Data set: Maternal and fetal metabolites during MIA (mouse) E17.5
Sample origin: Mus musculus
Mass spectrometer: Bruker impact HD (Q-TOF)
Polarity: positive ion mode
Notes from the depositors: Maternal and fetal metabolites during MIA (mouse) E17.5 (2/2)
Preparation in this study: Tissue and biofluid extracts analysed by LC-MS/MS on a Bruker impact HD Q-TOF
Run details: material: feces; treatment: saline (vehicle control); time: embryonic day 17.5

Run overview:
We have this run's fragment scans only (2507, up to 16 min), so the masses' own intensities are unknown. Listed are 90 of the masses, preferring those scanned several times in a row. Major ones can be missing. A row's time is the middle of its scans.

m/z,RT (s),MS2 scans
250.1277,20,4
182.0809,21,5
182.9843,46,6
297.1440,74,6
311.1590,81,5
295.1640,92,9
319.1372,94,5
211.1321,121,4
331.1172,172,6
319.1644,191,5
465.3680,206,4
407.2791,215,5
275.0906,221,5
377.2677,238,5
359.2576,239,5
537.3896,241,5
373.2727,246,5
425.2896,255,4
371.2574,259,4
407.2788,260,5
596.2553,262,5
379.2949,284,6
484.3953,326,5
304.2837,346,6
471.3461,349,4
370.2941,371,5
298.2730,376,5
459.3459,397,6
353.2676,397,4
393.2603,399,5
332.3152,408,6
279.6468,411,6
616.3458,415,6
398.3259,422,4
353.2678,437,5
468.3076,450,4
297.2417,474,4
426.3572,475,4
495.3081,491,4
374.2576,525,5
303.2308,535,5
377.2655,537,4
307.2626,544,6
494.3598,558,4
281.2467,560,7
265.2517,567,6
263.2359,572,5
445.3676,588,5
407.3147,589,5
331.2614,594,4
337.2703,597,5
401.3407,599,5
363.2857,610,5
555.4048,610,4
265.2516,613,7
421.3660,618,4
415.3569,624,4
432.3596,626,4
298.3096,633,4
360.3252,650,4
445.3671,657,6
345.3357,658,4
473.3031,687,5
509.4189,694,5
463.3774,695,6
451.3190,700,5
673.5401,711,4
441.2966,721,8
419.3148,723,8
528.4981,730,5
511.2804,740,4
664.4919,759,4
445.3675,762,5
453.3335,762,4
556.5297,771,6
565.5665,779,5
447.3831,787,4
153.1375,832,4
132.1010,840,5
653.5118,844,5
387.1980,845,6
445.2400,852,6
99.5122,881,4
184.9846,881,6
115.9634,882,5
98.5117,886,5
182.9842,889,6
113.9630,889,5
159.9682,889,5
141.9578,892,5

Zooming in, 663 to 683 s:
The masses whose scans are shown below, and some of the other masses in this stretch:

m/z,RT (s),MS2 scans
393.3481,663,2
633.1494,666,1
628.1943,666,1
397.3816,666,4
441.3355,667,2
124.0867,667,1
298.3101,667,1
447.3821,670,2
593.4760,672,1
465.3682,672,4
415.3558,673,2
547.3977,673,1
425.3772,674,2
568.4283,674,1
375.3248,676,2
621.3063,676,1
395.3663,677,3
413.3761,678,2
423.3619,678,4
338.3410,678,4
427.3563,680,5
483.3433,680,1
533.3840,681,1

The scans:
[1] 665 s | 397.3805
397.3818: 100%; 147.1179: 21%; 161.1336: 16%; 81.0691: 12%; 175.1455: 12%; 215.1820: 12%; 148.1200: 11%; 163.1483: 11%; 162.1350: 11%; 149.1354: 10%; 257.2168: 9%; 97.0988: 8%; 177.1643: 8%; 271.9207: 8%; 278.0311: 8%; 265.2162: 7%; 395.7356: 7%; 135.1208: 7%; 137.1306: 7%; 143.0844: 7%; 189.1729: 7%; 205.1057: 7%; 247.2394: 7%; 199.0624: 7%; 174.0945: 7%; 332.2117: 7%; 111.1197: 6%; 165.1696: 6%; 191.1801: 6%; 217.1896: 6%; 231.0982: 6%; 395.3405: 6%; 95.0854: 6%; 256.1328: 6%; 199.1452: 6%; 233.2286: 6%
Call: Ion formula C29H49+; adduct and structure open. This scan alone may not settle the call.

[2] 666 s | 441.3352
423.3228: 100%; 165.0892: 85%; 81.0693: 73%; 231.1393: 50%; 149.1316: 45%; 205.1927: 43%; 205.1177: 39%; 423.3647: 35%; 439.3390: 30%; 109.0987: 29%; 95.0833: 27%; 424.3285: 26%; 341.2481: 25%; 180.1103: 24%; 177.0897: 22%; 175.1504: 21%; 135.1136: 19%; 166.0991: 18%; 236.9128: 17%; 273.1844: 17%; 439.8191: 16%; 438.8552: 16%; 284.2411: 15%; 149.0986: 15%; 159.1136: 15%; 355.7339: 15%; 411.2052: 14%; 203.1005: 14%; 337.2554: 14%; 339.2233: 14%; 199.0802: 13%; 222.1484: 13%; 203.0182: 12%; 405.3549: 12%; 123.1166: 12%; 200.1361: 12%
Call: C29H45O3+; most likely C29H44O3 as [M+H]+. No structure assigned. Some main peaks are unassigned, so the spectrum may be mixed.

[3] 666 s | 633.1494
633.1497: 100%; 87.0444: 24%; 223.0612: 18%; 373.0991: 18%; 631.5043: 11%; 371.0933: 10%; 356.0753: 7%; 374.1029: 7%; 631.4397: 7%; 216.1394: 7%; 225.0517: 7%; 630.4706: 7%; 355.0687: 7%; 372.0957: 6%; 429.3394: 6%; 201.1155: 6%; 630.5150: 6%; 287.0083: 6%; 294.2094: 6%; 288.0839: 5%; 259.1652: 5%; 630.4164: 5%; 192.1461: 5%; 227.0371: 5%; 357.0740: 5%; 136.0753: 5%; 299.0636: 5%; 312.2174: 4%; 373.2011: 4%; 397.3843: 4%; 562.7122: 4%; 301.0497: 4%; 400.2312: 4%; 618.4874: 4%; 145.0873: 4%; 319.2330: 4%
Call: Fragments with one fitting formula: 136.0753 C8H10NO+, 87.0444 C4H7O2+.

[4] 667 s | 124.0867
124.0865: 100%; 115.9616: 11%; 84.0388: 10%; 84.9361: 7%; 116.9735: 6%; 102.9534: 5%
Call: Tentative composition C6H10N3+.

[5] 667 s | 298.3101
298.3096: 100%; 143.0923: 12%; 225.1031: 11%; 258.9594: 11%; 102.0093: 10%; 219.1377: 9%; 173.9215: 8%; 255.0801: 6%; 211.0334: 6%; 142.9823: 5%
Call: Ion formula C19H40NO+; adduct and structure open.

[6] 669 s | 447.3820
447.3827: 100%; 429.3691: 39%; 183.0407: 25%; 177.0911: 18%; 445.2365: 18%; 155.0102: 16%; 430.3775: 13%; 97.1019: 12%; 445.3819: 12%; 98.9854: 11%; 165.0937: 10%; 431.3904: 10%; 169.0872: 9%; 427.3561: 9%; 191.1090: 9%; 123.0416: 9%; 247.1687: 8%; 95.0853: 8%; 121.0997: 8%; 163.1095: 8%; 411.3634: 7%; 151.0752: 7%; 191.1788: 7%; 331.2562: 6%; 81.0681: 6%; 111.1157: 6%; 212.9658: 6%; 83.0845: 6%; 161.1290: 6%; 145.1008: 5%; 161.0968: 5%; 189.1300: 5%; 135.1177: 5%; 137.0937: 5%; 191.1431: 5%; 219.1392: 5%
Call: Ion formula C29H51O3+; adduct and structure open.

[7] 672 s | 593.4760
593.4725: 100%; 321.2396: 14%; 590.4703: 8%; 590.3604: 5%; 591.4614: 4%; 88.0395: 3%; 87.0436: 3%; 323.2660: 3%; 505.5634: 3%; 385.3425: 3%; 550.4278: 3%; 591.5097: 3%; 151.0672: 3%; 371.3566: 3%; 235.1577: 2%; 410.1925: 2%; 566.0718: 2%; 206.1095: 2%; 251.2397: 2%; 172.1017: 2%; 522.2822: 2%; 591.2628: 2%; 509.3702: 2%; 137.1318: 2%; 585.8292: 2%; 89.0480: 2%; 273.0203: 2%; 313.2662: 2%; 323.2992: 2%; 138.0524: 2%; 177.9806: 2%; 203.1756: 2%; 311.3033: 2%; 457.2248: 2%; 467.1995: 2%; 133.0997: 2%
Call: Tentative composition C36H65O6+.

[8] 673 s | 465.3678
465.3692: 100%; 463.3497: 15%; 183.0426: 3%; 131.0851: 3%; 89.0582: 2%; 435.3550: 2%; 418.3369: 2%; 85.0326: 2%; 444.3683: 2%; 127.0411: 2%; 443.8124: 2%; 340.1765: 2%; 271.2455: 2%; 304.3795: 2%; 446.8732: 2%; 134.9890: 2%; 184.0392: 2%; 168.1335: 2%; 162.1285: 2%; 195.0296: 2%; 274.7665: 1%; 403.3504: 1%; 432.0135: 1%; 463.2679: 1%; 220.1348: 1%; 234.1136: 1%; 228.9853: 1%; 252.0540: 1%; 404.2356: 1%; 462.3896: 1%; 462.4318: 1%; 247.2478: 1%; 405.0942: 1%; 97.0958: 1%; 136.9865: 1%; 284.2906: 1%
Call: Tentative composition C30H50NaO2+. This ion alone may not settle the call.

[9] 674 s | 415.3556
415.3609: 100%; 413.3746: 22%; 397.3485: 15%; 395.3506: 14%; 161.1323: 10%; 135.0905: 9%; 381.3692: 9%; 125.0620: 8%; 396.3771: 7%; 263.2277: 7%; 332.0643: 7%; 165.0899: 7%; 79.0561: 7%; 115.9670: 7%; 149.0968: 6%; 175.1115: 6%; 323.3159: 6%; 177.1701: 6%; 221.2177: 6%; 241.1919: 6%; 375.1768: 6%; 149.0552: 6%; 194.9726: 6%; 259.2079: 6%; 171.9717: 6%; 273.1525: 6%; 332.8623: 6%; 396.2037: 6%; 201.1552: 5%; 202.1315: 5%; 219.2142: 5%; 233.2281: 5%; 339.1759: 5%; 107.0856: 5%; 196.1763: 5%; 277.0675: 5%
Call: Fragments with one fitting formula: 161.1323 C12H17+, 135.0905 C8H11N2+, 107.0856 C8H11+.

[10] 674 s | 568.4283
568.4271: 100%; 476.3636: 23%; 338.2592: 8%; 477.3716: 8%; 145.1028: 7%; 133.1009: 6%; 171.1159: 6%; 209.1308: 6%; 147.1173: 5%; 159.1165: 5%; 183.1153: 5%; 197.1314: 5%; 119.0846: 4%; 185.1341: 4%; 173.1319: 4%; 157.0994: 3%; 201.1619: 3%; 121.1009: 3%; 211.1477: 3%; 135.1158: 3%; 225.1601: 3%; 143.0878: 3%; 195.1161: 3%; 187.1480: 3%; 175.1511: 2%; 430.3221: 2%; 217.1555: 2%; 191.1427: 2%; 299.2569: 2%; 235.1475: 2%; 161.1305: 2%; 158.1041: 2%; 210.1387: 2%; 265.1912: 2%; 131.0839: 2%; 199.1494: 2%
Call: Fragments with one fitting formula: 173.1319 C13H17+, 171.1159 C13H15+, 159.1165 C12H15+, 135.1158 C10H15+, 133.1009 C10H13+, 121.1009 C9H13+, 119.0846 C9H11+.

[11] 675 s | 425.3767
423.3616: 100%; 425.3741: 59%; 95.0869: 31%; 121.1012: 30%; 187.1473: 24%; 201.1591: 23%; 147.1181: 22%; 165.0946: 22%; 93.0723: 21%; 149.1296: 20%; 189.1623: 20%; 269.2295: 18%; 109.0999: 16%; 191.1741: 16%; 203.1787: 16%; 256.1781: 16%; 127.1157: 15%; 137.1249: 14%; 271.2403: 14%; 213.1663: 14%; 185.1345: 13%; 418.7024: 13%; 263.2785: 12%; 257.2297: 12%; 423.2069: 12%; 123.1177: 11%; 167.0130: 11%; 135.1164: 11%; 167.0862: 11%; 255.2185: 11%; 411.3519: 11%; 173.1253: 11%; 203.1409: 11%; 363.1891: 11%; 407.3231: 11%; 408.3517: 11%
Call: Ion formula C30H49O+; adduct and structure open.

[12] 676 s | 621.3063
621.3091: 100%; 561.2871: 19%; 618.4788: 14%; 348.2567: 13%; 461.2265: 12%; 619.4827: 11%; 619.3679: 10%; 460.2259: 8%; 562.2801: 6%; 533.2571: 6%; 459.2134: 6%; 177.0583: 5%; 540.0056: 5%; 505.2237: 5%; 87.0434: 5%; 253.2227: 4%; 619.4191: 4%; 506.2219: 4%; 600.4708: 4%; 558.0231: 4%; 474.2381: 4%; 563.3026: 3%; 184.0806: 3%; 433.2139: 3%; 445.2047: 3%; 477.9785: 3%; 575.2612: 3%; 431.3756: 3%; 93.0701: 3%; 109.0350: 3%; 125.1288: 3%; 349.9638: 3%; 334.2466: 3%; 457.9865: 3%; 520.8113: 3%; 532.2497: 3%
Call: Fragments with one fitting formula: 93.0701 C7H9+, 87.0434 C4H7O2+.

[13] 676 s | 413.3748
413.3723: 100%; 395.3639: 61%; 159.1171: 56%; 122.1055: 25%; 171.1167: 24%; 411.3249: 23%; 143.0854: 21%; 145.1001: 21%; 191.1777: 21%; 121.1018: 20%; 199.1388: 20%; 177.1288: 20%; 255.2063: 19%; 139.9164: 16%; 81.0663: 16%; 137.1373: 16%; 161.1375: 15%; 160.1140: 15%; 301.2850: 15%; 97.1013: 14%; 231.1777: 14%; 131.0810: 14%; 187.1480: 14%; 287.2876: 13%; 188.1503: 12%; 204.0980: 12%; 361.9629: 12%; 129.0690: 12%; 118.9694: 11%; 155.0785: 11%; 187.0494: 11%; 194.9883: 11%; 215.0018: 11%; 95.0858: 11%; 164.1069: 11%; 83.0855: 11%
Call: Precursor loses H2O to 395.3639. Fragments with one fitting formula: 171.1167 C13H15+, 164.1069 C10H14NO+, 145.1001 C11H13+, 143.0854 C11H11+, 131.0810 C5H11N2O2+, 129.0690 C10H9+, 97.1013 C7H13+, 95.0858 C7H11+, 83.0855 C6H11+.

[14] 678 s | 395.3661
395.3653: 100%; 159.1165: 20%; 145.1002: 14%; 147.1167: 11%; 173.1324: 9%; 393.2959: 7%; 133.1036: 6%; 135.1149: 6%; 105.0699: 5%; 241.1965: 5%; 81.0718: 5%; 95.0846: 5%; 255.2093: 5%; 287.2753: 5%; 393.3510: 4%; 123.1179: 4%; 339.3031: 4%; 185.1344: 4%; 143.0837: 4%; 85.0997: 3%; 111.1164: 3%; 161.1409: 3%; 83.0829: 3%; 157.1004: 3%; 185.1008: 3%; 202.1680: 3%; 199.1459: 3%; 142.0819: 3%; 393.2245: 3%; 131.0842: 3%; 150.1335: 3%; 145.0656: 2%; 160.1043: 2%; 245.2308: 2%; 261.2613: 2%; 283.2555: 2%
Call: Ion formula C29H47+; adduct and structure open.

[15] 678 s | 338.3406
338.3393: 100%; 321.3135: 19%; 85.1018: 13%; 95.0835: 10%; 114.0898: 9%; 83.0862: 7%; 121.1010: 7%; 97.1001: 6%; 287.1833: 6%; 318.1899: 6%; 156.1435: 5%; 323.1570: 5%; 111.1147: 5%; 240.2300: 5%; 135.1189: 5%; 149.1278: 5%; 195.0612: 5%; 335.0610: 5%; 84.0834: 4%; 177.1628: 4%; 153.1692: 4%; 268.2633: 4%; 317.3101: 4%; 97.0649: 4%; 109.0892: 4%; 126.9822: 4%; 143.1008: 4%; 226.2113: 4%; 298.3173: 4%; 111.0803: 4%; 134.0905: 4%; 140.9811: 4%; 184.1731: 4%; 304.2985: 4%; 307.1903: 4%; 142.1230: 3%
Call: Likely the lipid FA 22:1 amide (C22H43NO, [M+H]+).

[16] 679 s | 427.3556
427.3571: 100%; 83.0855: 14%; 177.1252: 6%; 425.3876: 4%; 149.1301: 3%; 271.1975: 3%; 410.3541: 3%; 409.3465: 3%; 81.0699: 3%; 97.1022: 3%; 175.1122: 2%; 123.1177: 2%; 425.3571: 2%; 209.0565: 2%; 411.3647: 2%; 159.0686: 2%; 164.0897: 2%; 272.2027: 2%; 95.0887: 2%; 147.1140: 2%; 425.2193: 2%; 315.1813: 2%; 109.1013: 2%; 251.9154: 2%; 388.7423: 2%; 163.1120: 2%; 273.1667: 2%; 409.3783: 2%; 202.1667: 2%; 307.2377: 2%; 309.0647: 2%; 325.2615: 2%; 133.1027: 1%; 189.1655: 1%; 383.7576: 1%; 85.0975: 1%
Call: Ion formula C29H47O2+; adduct and structure open.

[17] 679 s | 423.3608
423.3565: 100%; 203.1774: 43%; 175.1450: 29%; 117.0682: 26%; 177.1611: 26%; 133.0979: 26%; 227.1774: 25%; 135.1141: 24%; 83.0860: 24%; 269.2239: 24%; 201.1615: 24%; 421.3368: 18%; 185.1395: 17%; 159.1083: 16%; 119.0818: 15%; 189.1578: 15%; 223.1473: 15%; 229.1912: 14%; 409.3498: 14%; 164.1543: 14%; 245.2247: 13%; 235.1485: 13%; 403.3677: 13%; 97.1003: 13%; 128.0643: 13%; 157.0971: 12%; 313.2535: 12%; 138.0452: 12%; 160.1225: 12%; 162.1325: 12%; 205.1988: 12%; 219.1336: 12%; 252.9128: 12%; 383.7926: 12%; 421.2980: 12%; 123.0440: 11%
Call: Fragments with one fitting formula: 123.0440 C7H7O2+, 97.1003 C7H13+, 83.0860 C6H11+.

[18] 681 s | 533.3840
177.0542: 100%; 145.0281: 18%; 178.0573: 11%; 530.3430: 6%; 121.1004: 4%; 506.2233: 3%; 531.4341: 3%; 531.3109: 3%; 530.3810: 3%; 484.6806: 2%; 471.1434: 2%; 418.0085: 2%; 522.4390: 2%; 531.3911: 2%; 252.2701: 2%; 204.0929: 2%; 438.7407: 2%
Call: Formula candidates: C32H53O6+, score 0.30.

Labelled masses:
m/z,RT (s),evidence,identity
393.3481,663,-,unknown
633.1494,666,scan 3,unknown
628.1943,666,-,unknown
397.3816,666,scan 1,probably C29H49+
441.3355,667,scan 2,probably C29H44O3 [M+H]+ (the spectrum may be mixed)
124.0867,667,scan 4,tentatively C6H10N3+
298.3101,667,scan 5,probably C19H40NO+
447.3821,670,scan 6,probably C29H51O3+
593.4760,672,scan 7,tentatively C36H65O6+
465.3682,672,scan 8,tentatively C30H50NaO2+
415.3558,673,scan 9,unknown
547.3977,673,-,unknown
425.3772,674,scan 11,probably C30H49O+
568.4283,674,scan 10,unknown
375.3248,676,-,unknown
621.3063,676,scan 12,unknown
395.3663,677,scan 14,probably C29H47+
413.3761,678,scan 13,unknown
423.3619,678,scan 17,unknown
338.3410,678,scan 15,"likely FA 22:1 amide, C22H43NO [M+H]+, usually a lab contaminant"
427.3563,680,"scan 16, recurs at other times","probably C29H47O2+ (perhaps background, or a peak's tail)"
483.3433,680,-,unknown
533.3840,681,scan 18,unknown